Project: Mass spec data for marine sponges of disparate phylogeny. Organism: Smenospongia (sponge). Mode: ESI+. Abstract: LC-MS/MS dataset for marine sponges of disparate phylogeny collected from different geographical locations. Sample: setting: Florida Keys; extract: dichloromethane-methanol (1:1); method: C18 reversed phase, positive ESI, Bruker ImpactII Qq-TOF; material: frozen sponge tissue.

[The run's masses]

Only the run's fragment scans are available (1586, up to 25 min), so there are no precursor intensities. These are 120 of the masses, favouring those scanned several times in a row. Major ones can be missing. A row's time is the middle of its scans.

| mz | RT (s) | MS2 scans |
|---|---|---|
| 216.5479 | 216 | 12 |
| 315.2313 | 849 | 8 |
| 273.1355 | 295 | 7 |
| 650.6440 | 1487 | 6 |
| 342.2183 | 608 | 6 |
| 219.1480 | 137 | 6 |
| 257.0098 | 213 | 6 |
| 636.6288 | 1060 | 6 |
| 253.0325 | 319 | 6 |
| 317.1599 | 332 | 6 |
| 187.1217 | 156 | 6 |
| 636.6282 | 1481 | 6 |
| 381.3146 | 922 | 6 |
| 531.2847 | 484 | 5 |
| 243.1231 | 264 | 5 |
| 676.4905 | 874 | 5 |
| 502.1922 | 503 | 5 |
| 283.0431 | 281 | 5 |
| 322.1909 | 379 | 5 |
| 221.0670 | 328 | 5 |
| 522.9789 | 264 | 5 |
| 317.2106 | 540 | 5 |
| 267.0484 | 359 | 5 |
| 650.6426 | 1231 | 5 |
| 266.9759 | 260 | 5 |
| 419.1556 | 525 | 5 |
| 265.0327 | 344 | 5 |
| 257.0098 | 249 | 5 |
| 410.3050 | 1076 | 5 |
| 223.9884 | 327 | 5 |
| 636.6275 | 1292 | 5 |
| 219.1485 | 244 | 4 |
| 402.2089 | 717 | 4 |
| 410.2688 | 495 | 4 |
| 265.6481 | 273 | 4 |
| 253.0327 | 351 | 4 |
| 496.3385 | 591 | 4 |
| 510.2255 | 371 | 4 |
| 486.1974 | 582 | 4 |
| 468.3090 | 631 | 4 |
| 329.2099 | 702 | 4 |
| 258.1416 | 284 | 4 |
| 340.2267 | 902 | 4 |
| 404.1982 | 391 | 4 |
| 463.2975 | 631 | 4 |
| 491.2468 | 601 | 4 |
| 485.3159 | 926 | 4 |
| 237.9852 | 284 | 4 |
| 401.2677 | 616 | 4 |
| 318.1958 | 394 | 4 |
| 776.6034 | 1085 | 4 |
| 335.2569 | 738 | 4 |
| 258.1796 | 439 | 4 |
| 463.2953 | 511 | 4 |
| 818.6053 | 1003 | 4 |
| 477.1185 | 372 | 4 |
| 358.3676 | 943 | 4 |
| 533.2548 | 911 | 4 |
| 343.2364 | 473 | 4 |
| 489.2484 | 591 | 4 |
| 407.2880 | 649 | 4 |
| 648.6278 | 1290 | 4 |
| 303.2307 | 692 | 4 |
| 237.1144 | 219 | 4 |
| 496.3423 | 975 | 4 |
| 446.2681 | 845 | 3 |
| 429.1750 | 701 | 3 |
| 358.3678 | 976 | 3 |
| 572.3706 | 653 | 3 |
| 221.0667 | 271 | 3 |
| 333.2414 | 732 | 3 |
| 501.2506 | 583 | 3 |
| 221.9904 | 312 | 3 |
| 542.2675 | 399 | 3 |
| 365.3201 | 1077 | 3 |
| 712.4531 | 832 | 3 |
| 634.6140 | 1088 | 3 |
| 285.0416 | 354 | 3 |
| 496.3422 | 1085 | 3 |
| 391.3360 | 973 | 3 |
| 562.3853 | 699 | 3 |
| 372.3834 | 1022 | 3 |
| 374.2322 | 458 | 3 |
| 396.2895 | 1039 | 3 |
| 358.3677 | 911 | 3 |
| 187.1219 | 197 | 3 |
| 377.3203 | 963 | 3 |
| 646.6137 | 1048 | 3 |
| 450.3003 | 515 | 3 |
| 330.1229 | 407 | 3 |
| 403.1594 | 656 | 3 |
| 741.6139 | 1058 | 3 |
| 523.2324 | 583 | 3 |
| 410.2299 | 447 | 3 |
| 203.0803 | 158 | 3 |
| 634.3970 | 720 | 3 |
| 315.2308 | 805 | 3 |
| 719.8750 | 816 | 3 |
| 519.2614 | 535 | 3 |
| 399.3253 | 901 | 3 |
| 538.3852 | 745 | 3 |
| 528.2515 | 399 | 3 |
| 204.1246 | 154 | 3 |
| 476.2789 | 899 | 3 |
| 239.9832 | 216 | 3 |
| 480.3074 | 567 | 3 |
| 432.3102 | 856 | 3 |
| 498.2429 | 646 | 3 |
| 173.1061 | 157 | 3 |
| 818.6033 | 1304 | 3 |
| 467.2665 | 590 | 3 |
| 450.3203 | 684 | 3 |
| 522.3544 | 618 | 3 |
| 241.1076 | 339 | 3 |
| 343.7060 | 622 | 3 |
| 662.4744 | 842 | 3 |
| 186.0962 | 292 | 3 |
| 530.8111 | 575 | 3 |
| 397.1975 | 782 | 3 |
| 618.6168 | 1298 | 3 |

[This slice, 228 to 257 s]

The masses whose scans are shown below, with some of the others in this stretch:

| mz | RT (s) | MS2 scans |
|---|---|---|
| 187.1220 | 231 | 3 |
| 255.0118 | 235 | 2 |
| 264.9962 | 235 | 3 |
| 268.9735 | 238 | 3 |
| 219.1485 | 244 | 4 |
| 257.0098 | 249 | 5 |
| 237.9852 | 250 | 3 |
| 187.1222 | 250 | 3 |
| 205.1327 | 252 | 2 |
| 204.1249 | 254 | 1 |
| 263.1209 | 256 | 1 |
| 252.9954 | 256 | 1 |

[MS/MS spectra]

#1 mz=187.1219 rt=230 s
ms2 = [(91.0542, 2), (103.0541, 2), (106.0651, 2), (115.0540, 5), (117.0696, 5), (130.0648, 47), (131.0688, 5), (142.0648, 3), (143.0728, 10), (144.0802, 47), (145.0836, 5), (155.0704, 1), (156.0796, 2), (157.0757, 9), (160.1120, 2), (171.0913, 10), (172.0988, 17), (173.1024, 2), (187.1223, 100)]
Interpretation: C12H15N2+; most likely C12H14N2 as [M+H]+. No structure assigned.
Peak formulas, by exact mass:
- m/z 187.1223 C12H15N2+ precursor
- m/z 172.0988 C11H12N2+•
- m/z 171.0913 C11H11N2+ loss of CH4
- m/z 157.0757 C10H9N2+ loss of C2H6
- m/z 144.0802 C10H10N+ loss of C2H5N
- m/z 143.0728 C10H9N+•
- m/z 142.0648 C10H8N+ loss of C2H7N
- m/z 130.0648 C9H8N+ loss of C3H7N
- m/z 117.0696 C9H9+ loss of C3H6N2
- m/z 115.0540 C9H7+ loss of C3H8N2
- m/z 106.0651 C7H8N+ loss of C5H7N
- m/z 103.0541 C8H7+ loss of C4H8N2
- m/z 91.0542 C7H7+ loss of C5H8N2

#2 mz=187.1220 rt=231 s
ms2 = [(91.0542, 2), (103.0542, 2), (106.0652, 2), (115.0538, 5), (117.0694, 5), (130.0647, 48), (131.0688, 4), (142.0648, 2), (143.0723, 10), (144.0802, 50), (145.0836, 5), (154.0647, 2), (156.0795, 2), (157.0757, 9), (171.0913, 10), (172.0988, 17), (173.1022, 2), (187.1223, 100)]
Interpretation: C12H15N2+; most likely C12H14N2 as [M+H]+. No structure assigned.
Peak formulas, by exact mass:
- m/z 187.1223 C12H15N2+ precursor
- m/z 172.0988 C11H12N2+•
- m/z 171.0913 C11H11N2+ loss of CH4
- m/z 157.0757 C10H9N2+ loss of C2H6
- m/z 144.0802 C10H10N+ loss of C2H5N
- m/z 143.0723 C10H9N+•
- m/z 142.0648 C10H8N+ loss of C2H7N
- m/z 130.0647 C9H8N+ loss of C3H7N
- m/z 117.0694 C9H9+ loss of C3H6N2
- m/z 115.0538 C9H7+ loss of C3H8N2
- m/z 103.0542 C8H7+ loss of C4H8N2
- m/z 91.0542 C7H7+ loss of C5H8N2

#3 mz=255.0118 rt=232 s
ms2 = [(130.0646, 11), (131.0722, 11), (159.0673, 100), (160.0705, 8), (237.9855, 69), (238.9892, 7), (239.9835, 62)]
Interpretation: C10H12BrN2O+; most likely C10H11BrN2O as [M+H]+. No structure assigned.
Ranked candidates for C10H11BrN2O [M+H]+:
- NCCc1c[nH]c2cc(Br)c(O)cc12 (in silico): 0.14
- 3-(2-aminoethyl)-4-bromo-1H-indol-5-ol, NCCc1c[nH]c2ccc(O)c(Br)c12: 0.12
- 3-(2-aminoethyl)-5-bromo-1H-indol-6-ol, NCCc1c[nH]c2cc(O)c(Br)cc12 (in silico): 0.03
- something else: 0.71
Peak formulas, by exact mass:
- m/z 237.9855 C10H9BrNO+ loss of NH3
- m/z 159.0673 C10H9NO+•
- m/z 131.0722 C9H9N+•
- m/z 130.0646 C9H8N+ loss of CH4BrNO

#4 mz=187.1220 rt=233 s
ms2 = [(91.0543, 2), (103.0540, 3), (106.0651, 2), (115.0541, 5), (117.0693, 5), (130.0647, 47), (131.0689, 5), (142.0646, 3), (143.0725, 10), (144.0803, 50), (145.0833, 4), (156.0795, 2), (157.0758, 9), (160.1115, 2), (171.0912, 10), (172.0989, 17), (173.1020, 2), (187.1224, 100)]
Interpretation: C12H15N2+; most likely C12H14N2 as [M+H]+. No structure assigned.
Peak formulas, by exact mass:
- m/z 187.1224 C12H15N2+ precursor
- m/z 172.0989 C11H12N2+•
- m/z 171.0912 C11H11N2+ loss of CH4
- m/z 157.0758 C10H9N2+ loss of C2H6
- m/z 144.0803 C10H10N+ loss of C2H5N
- m/z 143.0725 C10H9N+•
- m/z 142.0646 C10H8N+ loss of C2H7N
- m/z 130.0647 C9H8N+ loss of C3H7N
- m/z 117.0693 C9H9+ loss of C3H6N2
- m/z 115.0541 C9H7+ loss of C3H8N2
- m/z 106.0651 C7H8N+ loss of C5H7N
- m/z 103.0540 C8H7+ loss of C4H8N2

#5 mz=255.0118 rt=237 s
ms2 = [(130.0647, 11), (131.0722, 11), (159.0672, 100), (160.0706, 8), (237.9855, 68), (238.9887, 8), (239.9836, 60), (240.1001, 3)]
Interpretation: C10H12BrN2O+; most likely C10H11BrN2O as [M+H]+. No structure assigned.
Ranked candidates for C10H11BrN2O [M+H]+:
- NCCc1c[nH]c2cc(Br)c(O)cc12 (in silico): 0.14
- 3-(2-aminoethyl)-4-bromo-1H-indol-5-ol, NCCc1c[nH]c2ccc(O)c(Br)c12: 0.12
- 3-(2-aminoethyl)-5-bromo-1H-indol-6-ol, NCCc1c[nH]c2cc(O)c(Br)cc12 (in silico): 0.03
- something else: 0.71
Peak formulas, by exact mass:
- m/z 237.9855 C10H9BrNO+ loss of NH3
- m/z 159.0672 C10H9NO+•
- m/z 131.0722 C9H9N+•
- m/z 130.0647 C9H8N+ loss of CH4BrNO

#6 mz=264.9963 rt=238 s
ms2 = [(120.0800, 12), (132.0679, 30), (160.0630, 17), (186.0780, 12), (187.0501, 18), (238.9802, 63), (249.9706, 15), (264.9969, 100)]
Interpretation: Candidate ion formulas, none certain: C11H10BrN2O+, score 0.83. The first would be C11H9BrN2O as [M+H]+. Under C11H10BrN2O+: peaks explained: 238.9802 C9H8BrN2O+, 120.0800 C8H10N+.

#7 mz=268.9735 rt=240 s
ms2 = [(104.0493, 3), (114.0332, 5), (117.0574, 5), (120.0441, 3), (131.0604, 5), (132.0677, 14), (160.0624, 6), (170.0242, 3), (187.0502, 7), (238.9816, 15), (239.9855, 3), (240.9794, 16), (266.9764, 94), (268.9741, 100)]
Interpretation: Neutral losses: CO to 240.9794.

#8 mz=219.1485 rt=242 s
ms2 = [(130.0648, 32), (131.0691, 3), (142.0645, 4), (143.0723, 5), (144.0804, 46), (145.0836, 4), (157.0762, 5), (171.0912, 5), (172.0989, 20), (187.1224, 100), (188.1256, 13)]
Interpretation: C13H19N2O+; most likely C13H18N2O as [M+H]+. No structure assigned. Likely class: Indoles and derivatives.
Ranked candidates for C13H18N2O [M+H]+:
- COC(CN(C)C)c1c[nH]c2ccccc12 (in silico): 0.16
- something else: 0.84
Peak formulas, by exact mass:
- m/z 187.1224 C12H15N2+ loss of CH4O
- m/z 172.0989 C11H12N2+•
- m/z 171.0912 C11H11N2+
- m/z 157.0762 C10H9N2+
- m/z 144.0804 C10H10N+ loss of C3H9NO
- m/z 130.0648 C9H8N+ loss of C4H11NO

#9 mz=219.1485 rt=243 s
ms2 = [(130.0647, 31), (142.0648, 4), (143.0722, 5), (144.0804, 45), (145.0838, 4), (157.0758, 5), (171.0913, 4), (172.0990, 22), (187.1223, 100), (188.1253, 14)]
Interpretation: C13H19N2O+; most likely C13H18N2O as [M+H]+. No structure assigned.
Ranked candidates for C13H18N2O [M+H]+:
- COC(CN(C)C)c1c[nH]c2ccccc12 (in silico): 0.16
- something else: 0.84
Peak formulas, by exact mass:
- m/z 187.1223 C12H15N2+ loss of CH4O
- m/z 172.0990 C11H12N2+•
- m/z 171.0913 C11H11N2+
- m/z 157.0758 C10H9N2+
- m/z 144.0804 C10H10N+ loss of C3H9NO
- m/z 130.0647 C9H8N+ loss of C4H11NO

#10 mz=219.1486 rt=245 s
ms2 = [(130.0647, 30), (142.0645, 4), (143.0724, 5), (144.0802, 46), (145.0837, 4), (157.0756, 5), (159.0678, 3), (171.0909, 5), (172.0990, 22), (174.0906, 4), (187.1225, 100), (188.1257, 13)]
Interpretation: C13H19N2O+; most likely C13H18N2O as [M+H]+. No structure assigned. Likely class: Indoles and derivatives.
Ranked candidates for C13H18N2O [M+H]+:
- COC(CN(C)C)c1c[nH]c2ccccc12 (in silico): 0.16
- something else: 0.84
Peak formulas, by exact mass:
- m/z 187.1225 C12H15N2+ loss of CH4O
- m/z 172.0990 C11H12N2+•
- m/z 171.0909 C11H11N2+
- m/z 157.0756 C10H9N2+
- m/z 144.0802 C10H10N+ loss of C3H9NO
- m/z 142.0645 C10H8N+
- m/z 130.0647 C9H8N+ loss of C4H11NO

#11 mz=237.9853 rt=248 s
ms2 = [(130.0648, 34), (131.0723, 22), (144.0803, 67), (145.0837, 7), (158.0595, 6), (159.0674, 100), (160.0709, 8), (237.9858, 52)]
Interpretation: C10H9BrNO+; most likely C10H8BrNO as [M+H]+. No structure assigned. Likely class: Quinolines and derivatives.
Ranked candidates for C10H8BrNO [M+H]+:
- Tilbroquinol, Cc1cc(Br)c(O)c2ncccc12: 0.27
- 2-(bromomethyl)-1H-quinolin-4-one, O=c1cc(CBr)[nH]c2ccccc12: 0.12
- something else: 0.61
Peak formulas, by exact mass:
- m/z 237.9858 C10H9BrNO+ precursor
- m/z 159.0674 C10H9NO+•
- m/z 158.0595 C10H8NO+ loss of HBr
- m/z 131.0723 C9H9N+•
- m/z 130.0648 C9H8N+ loss of CHBrO

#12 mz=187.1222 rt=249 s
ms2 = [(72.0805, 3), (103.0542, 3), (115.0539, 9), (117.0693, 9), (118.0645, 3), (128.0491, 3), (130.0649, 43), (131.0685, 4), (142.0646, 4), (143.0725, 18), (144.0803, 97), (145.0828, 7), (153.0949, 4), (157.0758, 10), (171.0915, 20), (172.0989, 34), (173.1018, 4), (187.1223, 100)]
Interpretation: The ion is C12H15N2+.
Peak formulas, by exact mass:
- m/z 187.1223 C12H15N2+ precursor
- m/z 172.0989 C11H12N2+•
- m/z 171.0915 C11H11N2+ loss of CH4
- m/z 157.0758 C10H9N2+ loss of C2H6
- m/z 144.0803 C10H10N+ loss of C2H5N
- m/z 143.0725 C10H9N+•
- m/z 142.0646 C10H8N+ loss of C2H7N
- m/z 130.0649 C9H8N+ loss of C3H7N
- m/z 117.0693 C9H9+ loss of C3H6N2
- m/z 115.0539 C9H7+ loss of C3H8N2

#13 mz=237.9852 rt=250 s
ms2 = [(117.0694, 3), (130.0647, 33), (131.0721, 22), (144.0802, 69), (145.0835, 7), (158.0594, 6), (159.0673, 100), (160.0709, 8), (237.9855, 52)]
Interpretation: C10H9BrNO+; most likely C10H8BrNO as [M+H]+. No structure assigned. Likely class: Quinolines and derivatives.
Ranked candidates for C10H8BrNO [M+H]+:
- Tilbroquinol, Cc1cc(Br)c(O)c2ncccc12: 0.27
- 2-(bromomethyl)-1H-quinolin-4-one, O=c1cc(CBr)[nH]c2ccccc12: 0.12
- something else: 0.61
Peak formulas, by exact mass:
- m/z 237.9855 C10H9BrNO+ precursor
- m/z 159.0673 C10H9NO+•
- m/z 158.0594 C10H8NO+ loss of HBr
- m/z 131.0721 C9H9N+•
- m/z 130.0647 C9H8N+ loss of CHBrO

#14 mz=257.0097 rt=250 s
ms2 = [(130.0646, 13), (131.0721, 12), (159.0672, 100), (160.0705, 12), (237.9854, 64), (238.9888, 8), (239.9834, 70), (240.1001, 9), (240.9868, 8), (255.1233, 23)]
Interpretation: Neutral losses: NH3 to 239.9834.

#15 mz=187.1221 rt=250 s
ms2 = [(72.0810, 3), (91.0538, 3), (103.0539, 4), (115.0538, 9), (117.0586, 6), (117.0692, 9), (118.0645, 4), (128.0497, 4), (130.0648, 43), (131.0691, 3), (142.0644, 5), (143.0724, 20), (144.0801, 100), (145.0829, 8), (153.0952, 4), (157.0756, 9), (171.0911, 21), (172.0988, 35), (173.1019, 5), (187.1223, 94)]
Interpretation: C12H15N2+; most likely C12H14N2 as [M+H]+. No structure assigned.
Peak formulas, by exact mass:
- m/z 187.1223 C12H15N2+ precursor
- m/z 172.0988 C11H12N2+•
- m/z 171.0911 C11H11N2+ loss of CH4
- m/z 157.0756 C10H9N2+ loss of C2H6
- m/z 144.0801 C10H10N+ loss of C2H5N
- m/z 143.0724 C10H9N+•
- m/z 142.0644 C10H8N+ loss of C2H7N
- m/z 130.0648 C9H8N+ loss of C3H7N
- m/z 117.0692 C9H9+ loss of C3H6N2
- m/z 115.0538 C9H7+ loss of C3H8N2

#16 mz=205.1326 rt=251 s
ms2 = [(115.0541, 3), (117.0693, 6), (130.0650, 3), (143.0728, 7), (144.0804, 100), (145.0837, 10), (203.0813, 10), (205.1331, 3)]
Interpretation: C12H17N2O+; most likely C12H16N2O as [M+H]+. No structure assigned.
Ranked candidates for C12H16N2O [M+H]+:
- Dimethyltryptamine-N-oxide, C[N+](C)([O-])CCc1c[nH]c2ccccc12: 0.29
- something else: 0.71
Peak formulas, by exact mass:
- m/z 205.1331 C12H17N2O+ precursor
- m/z 144.0804 C10H10N+ loss of C2H7NO
- m/z 117.0693 C9H9+ loss of C3H8N2O

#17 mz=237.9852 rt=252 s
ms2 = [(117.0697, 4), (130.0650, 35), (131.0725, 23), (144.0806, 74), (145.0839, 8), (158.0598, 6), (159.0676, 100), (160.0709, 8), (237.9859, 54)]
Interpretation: C10H9BrNO+; most likely C10H8BrNO as [M+H]+. No structure assigned.
Ranked candidates for C10H8BrNO [M+H]+:
- Tilbroquinol, Cc1cc(Br)c(O)c2ncccc12: 0.27
- 2-(bromomethyl)-1H-quinolin-4-one, O=c1cc(CBr)[nH]c2ccccc12: 0.12
- something else: 0.61
Peak formulas, by exact mass:
- m/z 237.9859 C10H9BrNO+ precursor
- m/z 159.0676 C10H9NO+•
- m/z 158.0598 C10H8NO+ loss of HBr
- m/z 131.0725 C9H9N+•
- m/z 130.0650 C9H8N+ loss of CHBrO

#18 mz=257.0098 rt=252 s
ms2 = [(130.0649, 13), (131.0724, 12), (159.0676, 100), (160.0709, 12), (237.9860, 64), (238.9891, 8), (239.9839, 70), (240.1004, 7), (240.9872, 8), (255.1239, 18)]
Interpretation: Neutral losses: NH3 to 239.9839.

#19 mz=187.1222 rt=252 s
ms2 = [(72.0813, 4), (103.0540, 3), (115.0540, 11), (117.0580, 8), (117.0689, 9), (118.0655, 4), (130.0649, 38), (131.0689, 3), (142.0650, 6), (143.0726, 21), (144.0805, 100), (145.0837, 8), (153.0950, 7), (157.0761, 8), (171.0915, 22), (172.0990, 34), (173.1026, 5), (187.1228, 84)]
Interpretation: The ion is C12H15N2+. May be an in-source fragment.
Peak formulas, by exact mass:
- m/z 187.1228 C12H15N2+ precursor
- m/z 172.0990 C11H12N2+•
- m/z 171.0915 C11H11N2+ loss of CH4
- m/z 157.0761 C10H9N2+ loss of C2H6
- m/z 144.0805 C10H10N+ loss of C2H5N
- m/z 143.0726 C10H9N+•
- m/z 142.0650 C10H8N+ loss of C2H7N
- m/z 130.0649 C9H8N+ loss of C3H7N
- m/z 117.0689 C9H9+ loss of C3H6N2
- m/z 115.0540 C9H7+ loss of C3H8N2

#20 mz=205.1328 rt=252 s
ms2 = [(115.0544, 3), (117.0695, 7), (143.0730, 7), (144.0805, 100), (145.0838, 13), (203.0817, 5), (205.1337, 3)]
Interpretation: C12H17N2O+; most likely C12H16N2O as [M+H]+. No structure assigned. Likely class: Indoles and derivatives.
Ranked candidates for C12H16N2O [M+H]+:
- Dimethyltryptamine-N-oxide, C[N+](C)([O-])CCc1c[nH]c2ccccc12: 0.29
- something else: 0.71
Peak formulas, by exact mass:
- m/z 205.1337 C12H17N2O+ precursor
- m/z 144.0805 C10H10N+ loss of C2H7NO
- m/z 117.0695 C9H9+ loss of C3H8N2O

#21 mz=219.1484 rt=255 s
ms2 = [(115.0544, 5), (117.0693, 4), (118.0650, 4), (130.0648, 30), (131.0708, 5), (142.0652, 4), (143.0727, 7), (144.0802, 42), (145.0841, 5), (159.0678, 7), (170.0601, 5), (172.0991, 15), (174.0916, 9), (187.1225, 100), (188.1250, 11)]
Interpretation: C13H19N2O+; most likely C13H18N2O as [M+H]+. No structure assigned.
Ranked candidates for C13H18N2O [M+H]+:
- COC(CN(C)C)c1c[nH]c2ccccc12 (in silico): 0.16
- something else: 0.84
Peak formulas, by exact mass:
- m/z 187.1225 C12H15N2+ loss of CH4O
- m/z 174.0916 C11H12NO+ loss of C2H7N
- m/z 172.0991 C11H12N2+•
- m/z 144.0802 C10H10N+ loss of C3H9NO
- m/z 130.0648 C9H8N+ loss of C4H11NO
- m/z 118.0650 C8H8N+ loss of C5H11NO
- m/z 115.0544 C9H7+ loss of C4H12N2O

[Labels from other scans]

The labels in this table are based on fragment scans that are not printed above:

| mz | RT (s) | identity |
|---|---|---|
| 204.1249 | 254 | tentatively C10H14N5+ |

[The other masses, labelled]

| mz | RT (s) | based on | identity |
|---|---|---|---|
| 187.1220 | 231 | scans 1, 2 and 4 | probably C12H14N2 [M+H]+ |
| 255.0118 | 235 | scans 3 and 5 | probably C10H11BrN2O [M+H]+ |
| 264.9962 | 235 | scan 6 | unknown |
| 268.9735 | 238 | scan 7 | unknown |
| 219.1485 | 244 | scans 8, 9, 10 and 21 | probably C13H18N2O [M+H]+ |
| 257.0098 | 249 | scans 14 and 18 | unknown |
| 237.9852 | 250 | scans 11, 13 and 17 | probably C10H8BrNO [M+H]+ |
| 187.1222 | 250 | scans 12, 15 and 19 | probably C12H14N2 [M+H]+ |
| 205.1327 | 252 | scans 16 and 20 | probably C12H16N2O [M+H]+ |
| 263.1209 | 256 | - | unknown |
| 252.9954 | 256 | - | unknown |